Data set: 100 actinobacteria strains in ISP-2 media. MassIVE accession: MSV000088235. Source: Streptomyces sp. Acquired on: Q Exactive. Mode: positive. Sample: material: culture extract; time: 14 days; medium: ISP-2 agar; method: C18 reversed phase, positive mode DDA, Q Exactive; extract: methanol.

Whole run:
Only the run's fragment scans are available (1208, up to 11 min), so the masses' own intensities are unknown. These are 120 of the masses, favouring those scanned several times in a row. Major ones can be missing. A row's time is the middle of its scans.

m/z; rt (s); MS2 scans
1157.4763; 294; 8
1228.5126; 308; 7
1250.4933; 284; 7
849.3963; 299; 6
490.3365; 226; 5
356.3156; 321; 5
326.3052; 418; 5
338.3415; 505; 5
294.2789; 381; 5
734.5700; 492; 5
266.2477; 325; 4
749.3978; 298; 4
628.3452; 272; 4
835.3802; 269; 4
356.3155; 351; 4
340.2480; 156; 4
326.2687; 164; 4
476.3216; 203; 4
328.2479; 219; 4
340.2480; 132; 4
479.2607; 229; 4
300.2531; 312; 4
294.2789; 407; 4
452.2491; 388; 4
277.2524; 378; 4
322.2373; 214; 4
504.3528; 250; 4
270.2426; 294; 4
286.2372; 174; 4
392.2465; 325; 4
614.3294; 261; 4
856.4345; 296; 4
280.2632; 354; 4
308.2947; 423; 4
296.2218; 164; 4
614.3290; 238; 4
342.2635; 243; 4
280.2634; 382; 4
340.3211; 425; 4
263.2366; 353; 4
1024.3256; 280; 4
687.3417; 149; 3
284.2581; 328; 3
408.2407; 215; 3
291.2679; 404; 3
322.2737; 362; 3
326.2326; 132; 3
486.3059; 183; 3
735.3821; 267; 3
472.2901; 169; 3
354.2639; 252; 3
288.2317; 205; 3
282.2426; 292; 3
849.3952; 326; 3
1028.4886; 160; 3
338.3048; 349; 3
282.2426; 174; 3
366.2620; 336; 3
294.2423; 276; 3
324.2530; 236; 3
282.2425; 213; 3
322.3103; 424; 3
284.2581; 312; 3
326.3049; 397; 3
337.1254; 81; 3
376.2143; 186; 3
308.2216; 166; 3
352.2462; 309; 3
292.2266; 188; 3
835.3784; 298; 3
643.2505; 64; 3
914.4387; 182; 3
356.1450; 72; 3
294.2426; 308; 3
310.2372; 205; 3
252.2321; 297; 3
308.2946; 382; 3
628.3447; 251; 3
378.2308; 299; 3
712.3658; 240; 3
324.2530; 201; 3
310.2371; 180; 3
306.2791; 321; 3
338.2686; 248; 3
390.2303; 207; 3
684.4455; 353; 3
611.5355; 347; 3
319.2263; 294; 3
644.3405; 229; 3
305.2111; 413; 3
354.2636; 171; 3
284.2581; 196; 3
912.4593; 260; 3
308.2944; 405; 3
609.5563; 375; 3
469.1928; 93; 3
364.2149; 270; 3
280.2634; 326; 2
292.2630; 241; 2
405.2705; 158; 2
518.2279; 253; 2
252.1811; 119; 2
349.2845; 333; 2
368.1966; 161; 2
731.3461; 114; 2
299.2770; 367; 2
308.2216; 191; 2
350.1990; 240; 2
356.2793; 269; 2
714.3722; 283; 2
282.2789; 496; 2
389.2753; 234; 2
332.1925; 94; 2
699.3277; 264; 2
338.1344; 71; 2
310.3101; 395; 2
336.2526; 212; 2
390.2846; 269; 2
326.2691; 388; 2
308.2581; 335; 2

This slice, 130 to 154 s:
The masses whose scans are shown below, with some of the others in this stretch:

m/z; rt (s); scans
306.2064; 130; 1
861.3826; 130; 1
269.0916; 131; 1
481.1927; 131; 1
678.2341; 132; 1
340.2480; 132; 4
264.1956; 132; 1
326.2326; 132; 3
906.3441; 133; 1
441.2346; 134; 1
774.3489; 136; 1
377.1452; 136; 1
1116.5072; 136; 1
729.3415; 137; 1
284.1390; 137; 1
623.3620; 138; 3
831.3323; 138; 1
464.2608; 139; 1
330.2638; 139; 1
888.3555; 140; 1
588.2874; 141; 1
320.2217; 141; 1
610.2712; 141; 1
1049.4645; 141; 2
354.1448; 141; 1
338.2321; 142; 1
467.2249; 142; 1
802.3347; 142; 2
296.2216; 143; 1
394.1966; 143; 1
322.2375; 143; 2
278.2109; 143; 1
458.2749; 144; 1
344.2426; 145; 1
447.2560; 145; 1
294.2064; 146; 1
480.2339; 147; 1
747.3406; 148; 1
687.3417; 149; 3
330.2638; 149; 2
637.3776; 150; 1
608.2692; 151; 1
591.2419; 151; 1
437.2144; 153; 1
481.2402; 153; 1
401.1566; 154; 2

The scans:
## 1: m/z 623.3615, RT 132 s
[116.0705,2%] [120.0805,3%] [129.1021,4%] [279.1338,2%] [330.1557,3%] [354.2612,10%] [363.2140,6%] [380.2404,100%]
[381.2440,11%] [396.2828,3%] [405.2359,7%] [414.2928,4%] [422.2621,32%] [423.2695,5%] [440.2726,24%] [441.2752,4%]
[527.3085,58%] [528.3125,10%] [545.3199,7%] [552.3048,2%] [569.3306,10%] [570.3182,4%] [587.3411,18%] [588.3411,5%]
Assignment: Losses from the precursor: 2 H2O to 587.3411, 3 H2O to 569.3306. Formula: undetermined. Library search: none.

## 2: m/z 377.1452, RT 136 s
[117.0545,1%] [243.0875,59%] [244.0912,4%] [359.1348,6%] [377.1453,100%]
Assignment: Likely Riboflavin, Cc1cc2nc3c(=O)[nH]c(=O)nc-3n(CC(O)C(O)C(O)CO)c2cc1C (C17H20N4O6, [M+H]+). Confidence 0.90. Likely class: Pteridines and derivatives.
Structure candidates for C17H20N4O6 [M+H]+, most likely first:
Riboflavin, Cc1cc2nc3c(=O)[nH]c(=O)nc-3n(CC(O)C(O)C(O)CO)c2cc1C: 0.90
something else: 0.10
Peak assignments:
377.1453 C17H21N4O6+ (precursor)
359.1348 C17H19N4O5+ (loss of H2O)

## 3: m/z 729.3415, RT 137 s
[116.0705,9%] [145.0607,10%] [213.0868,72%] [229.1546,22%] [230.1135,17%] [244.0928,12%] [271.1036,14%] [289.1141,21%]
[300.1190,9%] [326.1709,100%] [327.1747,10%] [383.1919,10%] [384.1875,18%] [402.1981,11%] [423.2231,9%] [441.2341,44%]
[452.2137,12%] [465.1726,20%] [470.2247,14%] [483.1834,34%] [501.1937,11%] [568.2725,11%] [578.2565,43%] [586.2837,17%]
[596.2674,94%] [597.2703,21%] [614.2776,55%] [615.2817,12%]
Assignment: Low-mass fragments fit 145.0607 C5H9N2O3+, 116.0705 C5H10NO2+. Formula: undetermined. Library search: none.

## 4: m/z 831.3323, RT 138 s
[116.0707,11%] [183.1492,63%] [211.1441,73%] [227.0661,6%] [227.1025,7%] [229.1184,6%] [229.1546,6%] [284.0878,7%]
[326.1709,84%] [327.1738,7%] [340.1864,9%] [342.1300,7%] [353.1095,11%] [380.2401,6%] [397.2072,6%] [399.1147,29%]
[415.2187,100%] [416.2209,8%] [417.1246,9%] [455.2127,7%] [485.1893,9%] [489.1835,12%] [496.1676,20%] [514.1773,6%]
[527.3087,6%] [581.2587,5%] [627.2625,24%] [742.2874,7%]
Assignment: Low-mass fragments fit 116.0707 C5H10NO2+. Formula: undetermined. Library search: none.

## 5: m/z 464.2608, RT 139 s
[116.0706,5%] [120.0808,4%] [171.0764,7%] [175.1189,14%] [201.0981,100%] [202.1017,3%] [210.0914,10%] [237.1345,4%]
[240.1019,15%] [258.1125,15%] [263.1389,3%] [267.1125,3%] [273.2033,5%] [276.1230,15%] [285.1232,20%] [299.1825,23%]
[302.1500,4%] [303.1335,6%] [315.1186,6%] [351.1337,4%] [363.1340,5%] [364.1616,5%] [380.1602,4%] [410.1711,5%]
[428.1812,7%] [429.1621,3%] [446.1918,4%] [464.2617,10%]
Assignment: Low-mass fragments fit 171.0764 C7H11N2O3+, 116.0706 C5H10NO2+. Formula: undetermined. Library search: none.

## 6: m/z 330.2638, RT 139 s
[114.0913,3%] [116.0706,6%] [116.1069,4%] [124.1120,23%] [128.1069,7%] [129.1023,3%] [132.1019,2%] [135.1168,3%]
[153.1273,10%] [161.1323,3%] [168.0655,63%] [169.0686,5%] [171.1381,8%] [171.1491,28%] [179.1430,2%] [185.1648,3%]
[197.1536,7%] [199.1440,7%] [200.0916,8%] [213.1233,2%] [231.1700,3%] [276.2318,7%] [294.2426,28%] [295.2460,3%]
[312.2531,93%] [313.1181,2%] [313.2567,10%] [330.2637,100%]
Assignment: C18H36NO4+; most likely C18H35NO4 as [M+H]+. No structure assigned. Confidence 0.83.
Peak assignments:
330.2637 C18H36NO4+ (precursor)
312.2531 C18H34NO3+ (loss of H2O)
294.2426 C18H32NO2+ (loss of 2 H2O)
276.2318 C18H30NO+ (loss of 3 H2O)
197.1536 C12H21O2+
171.1381 C10H19O2+
153.1273 C10H17O+
128.1069 C7H14NO+
124.1120 C8H14N+
116.1069 C6H14NO+
116.0706 C5H10NO2+

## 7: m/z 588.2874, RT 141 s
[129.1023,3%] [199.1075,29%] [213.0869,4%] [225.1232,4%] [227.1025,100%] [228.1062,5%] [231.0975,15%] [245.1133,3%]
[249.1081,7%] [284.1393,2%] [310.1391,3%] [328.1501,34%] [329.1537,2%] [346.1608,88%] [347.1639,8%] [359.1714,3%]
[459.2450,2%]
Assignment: Tentatively CC(C)CC(N)C(=O)N1CCCC1C(=O)NC(CCC(=O)O)C(=O)NC(C(=O)NC(CCC(=O)O)C(=O)O)C(C)O or a related isomer (C25H41N5O11, [M+H]+). Confidence 0.51. Likely class: Polypeptides.
Peak assignments:
346.1608 C14H24N3O7+
328.1501 C14H22N3O6+
249.1081 C9H17N2O6+
231.0975 C9H15N2O5+
227.1025 C10H15N2O4+
225.1232 C11H17N2O3+
199.1075 C9H15N2O3+

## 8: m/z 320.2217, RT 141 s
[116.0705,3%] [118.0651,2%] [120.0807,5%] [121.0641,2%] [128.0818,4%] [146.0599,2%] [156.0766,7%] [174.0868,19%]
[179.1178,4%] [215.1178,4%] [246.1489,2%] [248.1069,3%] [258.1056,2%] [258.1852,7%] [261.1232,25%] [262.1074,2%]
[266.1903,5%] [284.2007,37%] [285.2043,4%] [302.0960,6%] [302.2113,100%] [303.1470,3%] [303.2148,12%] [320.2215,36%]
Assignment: C19H30NO3+; most likely C19H29NO3 as [M+H]+. No structure assigned. Confidence 0.77.
Peak assignments:
320.2215 C19H30NO3+ (precursor)
302.2113 C19H28NO2+ (loss of H2O)
284.2007 C19H26NO+ (loss of 2 H2O)
266.1903 C19H24N+ (loss of 3 H2O)
258.1852 C17H24NO+ (loss of C2H6O2)
120.0807 C8H10N+

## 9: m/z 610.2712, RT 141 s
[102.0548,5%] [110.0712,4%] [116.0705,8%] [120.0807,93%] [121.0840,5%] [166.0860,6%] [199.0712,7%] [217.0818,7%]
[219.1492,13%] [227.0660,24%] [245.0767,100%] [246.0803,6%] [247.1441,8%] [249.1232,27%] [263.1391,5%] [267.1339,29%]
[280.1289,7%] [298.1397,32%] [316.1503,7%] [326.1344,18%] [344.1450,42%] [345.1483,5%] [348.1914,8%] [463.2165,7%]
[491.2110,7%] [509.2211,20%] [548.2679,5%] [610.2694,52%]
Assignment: Elutes with scan 7, and together they fit one molecule, C25H41N5O11, as [M+H]+ there and [M+Na]+ here. Going by this scan only: C27H40N5O11+; most likely C27H39N5O11 as [M+H]+. No structure assigned. Confidence 1.00. Likely class: Polypeptides.
Peak assignments:
610.2694 C27H40N5O11+ (precursor)
348.1914 C18H26N3O4+
344.1450 C14H22N3O7+
326.1344 C14H20N3O6+
316.1503 C13H22N3O6+
298.1397 C13H20N3O5+
280.1289 C13H18N3O4+
267.1339 C13H19N2O4+
263.1391 C14H19N2O3+
249.1232 C13H17N2O3+
247.1441 C14H19N2O2+
245.0767 C9H13N2O6+
227.0660 C9H11N2O5+
219.1492 C13H19N2O+
217.0818 C8H13N2O5+
199.0712 C8H11N2O4+
166.0860 C9H12NO2+
120.0807 C8H10N+
116.0705 C5H10NO2+
110.0712 C5H8N3+
102.0548 C4H8NO2+

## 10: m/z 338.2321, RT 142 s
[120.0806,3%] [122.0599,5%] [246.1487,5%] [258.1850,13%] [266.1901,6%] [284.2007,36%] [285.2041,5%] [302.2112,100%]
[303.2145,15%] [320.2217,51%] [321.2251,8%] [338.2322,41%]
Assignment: C19H32NO4+; most likely C19H31NO4 as [M+H]+. No structure assigned. Confidence 0.95.
Peak assignments:
338.2322 C19H32NO4+ (precursor)
320.2217 C19H30NO3+ (loss of H2O)
302.2112 C19H28NO2+ (loss of 2 H2O)
284.2007 C19H26NO+ (loss of 3 H2O)
266.1901 C19H24N+
258.1850 C17H24NO+
122.0599 C7H8NO+

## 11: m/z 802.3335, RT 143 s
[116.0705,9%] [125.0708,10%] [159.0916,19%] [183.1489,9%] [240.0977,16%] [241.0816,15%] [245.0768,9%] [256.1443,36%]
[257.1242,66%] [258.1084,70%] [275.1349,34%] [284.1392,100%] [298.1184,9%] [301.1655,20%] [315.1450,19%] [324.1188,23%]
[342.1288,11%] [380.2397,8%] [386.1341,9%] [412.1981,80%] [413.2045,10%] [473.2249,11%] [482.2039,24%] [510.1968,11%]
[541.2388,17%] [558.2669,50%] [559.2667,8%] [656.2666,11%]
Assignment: C35H48N9O13+; most likely C35H47N9O13 as [M+H]+. No structure assigned. Confidence 0.95. Likely class: Polypeptides.
Peak assignments:
298.1184 C16H16N3O3+
284.1392 C16H18N3O2+
256.1443 C15H18N3O+
241.0816 C10H13N2O5+
240.0977 C10H14N3O4+
183.1489 C10H19N2O+
159.0916 C10H11N2+
125.0708 C6H9N2O+
116.0705 C5H10NO2+

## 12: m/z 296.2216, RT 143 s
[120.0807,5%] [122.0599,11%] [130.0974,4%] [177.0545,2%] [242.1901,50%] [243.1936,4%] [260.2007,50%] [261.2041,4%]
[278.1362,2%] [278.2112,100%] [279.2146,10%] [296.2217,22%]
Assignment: Ion formula C17H30NO3+; adduct and structure open. Confidence 1.00.
Peak assignments:
296.2217 C17H30NO3+ (precursor)
278.2112 C17H28NO2+ (loss of H2O)
260.2007 C17H26NO+ (loss of 2 H2O)
242.1901 C17H24N+ (loss of 3 H2O)
122.0599 C7H8NO+
120.0807 C8H10N+

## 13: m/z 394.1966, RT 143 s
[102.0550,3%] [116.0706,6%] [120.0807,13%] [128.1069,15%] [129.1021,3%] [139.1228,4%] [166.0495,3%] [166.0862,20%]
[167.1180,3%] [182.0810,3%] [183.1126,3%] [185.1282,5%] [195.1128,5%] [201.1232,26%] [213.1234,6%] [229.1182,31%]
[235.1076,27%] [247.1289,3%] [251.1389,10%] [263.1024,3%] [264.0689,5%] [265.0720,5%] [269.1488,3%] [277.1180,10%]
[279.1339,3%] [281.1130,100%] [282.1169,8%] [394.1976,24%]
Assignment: [M+H]+ of C19H27N3O6; probably Glu-Val-Phe, CC(C)C(NC(=O)C(N)CCC(=O)O)C(=O)NC(Cc1ccccc1)C(=O)O or a near isomer. Confidence 0.79.
Peak assignments:
394.1976 C19H28N3O6+ (precursor)
281.1130 C13H17N2O5+
277.1180 C14H17N2O4+
265.0720 C13H13O6+
251.1389 C13H19N2O3+
235.1076 C12H15N2O3+
229.1182 C10H17N2O4+
213.1234 C10H17N2O3+
201.1232 C9H17N2O3+
195.1128 C10H15N2O2+
185.1282 C9H17N2O2+
166.0862 C9H12NO2+
128.1069 C7H14NO+
120.0807 C8H10N+
116.0706 C5H10NO2+

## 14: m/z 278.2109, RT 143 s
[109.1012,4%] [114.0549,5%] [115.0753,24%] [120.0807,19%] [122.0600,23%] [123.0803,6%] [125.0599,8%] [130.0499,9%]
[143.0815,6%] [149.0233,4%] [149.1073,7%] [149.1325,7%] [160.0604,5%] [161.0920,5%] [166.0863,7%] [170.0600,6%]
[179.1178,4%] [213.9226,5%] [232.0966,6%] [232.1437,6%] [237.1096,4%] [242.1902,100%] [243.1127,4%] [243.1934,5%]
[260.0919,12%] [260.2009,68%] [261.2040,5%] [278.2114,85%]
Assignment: Ion formula C17H28NO2+; adduct and structure open. Confidence 0.97.
Peak assignments:
278.2114 C17H28NO2+ (precursor)
260.2009 C17H26NO+ (loss of H2O)
242.1902 C17H24N+ (loss of 2 H2O)
166.0863 C9H12NO2+
149.1325 C11H17+
125.0599 C7H9O2+
123.0803 C8H11O+
122.0600 C7H8NO+
120.0807 C8H10N+
115.0753 C6H11O2+
114.0549 C5H8NO2+
109.1012 C8H13+

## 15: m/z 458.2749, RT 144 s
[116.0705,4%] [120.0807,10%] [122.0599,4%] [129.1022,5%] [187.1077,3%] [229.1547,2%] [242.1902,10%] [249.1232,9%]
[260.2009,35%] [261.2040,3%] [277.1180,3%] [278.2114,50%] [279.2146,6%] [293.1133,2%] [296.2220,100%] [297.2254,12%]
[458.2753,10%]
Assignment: Best ion formula, uncertain: C23H40NO8+. Confidence 0.59.
Peak assignments:
458.2753 C23H40NO8+ (precursor)
296.2220 C17H30NO3+
278.2114 C17H28NO2+
260.2009 C17H26NO+
242.1902 C17H24N+
120.0807 C8H10N+
116.0705 C5H10NO2+

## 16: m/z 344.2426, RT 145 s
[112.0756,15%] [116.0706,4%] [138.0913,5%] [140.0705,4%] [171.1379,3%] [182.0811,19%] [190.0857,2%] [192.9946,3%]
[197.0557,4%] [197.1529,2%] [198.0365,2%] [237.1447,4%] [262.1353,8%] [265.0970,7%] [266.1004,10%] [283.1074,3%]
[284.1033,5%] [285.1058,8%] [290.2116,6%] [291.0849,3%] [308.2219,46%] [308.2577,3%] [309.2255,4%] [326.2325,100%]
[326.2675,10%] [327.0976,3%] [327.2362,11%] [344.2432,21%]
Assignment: C18H34NO5+; most likely C18H33NO5 as [M+H]+. No structure assigned. Confidence 0.71.
Peak assignments:
344.2432 C18H34NO5+ (precursor)
326.2325 C18H32NO4+ (loss of H2O)
308.2219 C18H30NO3+ (loss of 2 H2O)
290.2116 C18H28NO2+ (loss of 3 H2O)
182.0811 C9H12NO3+
140.0705 C7H10NO2+
138.0913 C8H12NO+
112.0756 C6H10NO+

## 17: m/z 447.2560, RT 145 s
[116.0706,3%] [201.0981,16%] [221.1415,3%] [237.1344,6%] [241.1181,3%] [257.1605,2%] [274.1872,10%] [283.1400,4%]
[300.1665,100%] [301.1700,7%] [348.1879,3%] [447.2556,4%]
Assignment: Formula: undetermined. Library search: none.

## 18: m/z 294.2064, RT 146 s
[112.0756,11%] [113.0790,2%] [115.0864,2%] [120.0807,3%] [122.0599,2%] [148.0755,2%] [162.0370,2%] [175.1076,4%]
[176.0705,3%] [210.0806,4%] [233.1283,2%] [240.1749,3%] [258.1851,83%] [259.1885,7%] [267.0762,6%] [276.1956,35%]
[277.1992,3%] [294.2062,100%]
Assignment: C17H28NO3+; most likely C17H27NO3 as [M+H]+. No structure assigned. Confidence 0.71.
Peak assignments:
294.2062 C17H28NO3+ (precursor)
276.1956 C17H26NO2+ (loss of H2O)
258.1851 C17H24NO+ (loss of 2 H2O)
112.0756 C6H10NO+

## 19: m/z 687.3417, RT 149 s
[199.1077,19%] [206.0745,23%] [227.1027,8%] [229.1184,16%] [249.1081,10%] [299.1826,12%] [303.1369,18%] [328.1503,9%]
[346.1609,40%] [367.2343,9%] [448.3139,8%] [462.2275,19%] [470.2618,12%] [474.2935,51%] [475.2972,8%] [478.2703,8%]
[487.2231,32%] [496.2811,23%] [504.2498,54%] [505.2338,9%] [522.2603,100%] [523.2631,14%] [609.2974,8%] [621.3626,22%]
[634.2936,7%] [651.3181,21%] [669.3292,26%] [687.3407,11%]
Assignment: Losses from the precursor: H2O to 669.3292, 2 H2O to 651.3181. Tentative formulas, best first: C41H49F2N2O3S+, score 0.90; C35H51N4O8S+, score 0.10. If right, neutral C41H48F2N2O3S, [M+H]+. Under C41H49F2N2O3S+: fragment formulas: 669.3292 C41H47F2N2O2S+, 634.2936 C41H42F2NOS+, 621.3626 C41H47F2N2O+, 504.2498 C35H32F2N+, 496.2811 C34H36F2N+, 303.1369 C21H19O2+, 229.1184 C8H19F2N2OS+, 227.1027 C8H17F2N2OS+. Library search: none.

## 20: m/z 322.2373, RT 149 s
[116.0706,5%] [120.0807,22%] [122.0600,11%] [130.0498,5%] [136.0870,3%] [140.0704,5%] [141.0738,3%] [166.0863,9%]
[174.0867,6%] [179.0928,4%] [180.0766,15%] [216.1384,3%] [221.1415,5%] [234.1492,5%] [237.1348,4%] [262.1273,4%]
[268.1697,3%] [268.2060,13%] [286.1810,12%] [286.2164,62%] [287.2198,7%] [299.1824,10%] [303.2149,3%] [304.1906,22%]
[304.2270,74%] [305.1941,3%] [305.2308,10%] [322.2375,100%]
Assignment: Ion formula C19H32NO3+; adduct and structure open. Confidence 0.99.
Peak assignments:
322.2375 C19H32NO3+ (precursor)
304.2270 C19H30NO2+ (loss of H2O)
286.2164 C19H28NO+ (loss of 2 H2O)
268.2060 C19H26N+ (loss of 3 H2O)
234.1492 C14H20NO2+ (loss of C5H12O)
166.0863 C9H12NO2+
140.0704 C7H10NO2+
130.0498 C5H8NO3+
122.0600 C7H8NO+
120.0807 C8H10N+
116.0706 C5H10NO2+

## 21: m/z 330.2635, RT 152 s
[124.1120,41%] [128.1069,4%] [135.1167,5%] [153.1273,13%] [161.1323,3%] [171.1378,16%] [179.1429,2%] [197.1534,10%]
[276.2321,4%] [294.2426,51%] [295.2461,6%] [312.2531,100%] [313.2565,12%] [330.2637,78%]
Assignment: C18H36NO4+; most likely C18H35NO4 as [M+H]+. No structure assigned. Confidence 0.93.
Peak assignments:
330.2637 C18H36NO4+ (precursor)
312.2531 C18H34NO3+ (loss of H2O)
294.2426 C18H32NO2+ (loss of 2 H2O)
197.1534 C12H21O2+
171.1378 C10H19O2+
153.1273 C10H17O+
135.1167 C10H15+
128.1069 C7H14NO+
124.1120 C8H14N+

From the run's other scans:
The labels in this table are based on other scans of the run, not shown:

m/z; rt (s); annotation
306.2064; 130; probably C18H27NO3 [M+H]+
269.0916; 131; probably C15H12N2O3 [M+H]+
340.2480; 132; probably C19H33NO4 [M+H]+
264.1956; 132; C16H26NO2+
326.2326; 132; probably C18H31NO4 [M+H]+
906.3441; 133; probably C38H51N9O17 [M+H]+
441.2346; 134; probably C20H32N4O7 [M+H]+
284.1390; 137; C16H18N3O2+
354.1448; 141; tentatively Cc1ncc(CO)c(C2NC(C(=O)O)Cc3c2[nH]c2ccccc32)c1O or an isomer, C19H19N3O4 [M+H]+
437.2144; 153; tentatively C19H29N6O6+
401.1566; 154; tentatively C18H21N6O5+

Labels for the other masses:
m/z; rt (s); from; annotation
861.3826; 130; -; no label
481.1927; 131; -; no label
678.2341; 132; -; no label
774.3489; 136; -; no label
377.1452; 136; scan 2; likely Riboflavin, C17H20N4O6 [M+H]+
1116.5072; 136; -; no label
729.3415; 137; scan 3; no label
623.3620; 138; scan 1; no label
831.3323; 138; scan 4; no label
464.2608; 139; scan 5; no label
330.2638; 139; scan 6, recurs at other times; probably C18H35NO4 [M+H]+ (perhaps background, or a peak's tail)
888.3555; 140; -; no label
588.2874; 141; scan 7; tentatively CC(C)CC(N)C(=O)N1CCCC1C(=O)NC(CCC(=O)O)C(=O)NC(C(=O)NC(CCC(=O)O)C(=O)O)C(C)O or an isomer, C25H41N5O11 [M+H]+
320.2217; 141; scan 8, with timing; probably [M+H-H2O]+ of the molecule that gives 338.2321 (C19H31NO4)
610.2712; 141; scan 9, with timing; probably C27H39N5O11 [M+H]+, though it may just be [M+Na]+ of the molecule that gives 588.2874 (C25H41N5O11)
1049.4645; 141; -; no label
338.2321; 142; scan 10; probably C19H31NO4 [M+H]+
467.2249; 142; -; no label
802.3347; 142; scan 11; probably C35H47N9O13 [M+H]+
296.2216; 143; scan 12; C17H30NO3+
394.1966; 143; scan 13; likely Glu-Val-Phe or an isomer, C19H27N3O6 [M+H]+
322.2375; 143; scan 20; C19H32NO3+
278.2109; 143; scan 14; C17H28NO2+
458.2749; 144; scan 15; tentatively C23H40NO8+
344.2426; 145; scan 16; probably C18H33NO5 [M+H]+
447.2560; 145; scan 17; no label
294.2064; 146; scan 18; probably C17H27NO3 [M+H]+
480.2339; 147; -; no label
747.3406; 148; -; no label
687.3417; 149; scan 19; no label
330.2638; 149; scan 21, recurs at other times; probably C18H35NO4 [M+H]+ (perhaps background, or a peak's tail)
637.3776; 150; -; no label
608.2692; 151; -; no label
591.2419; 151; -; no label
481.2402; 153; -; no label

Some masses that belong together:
- At 142 s, 2 masses probably come from one molecule, C19H31NO4: 338.2321 [M+H]+ and 320.2217 [M+H-H2O]+.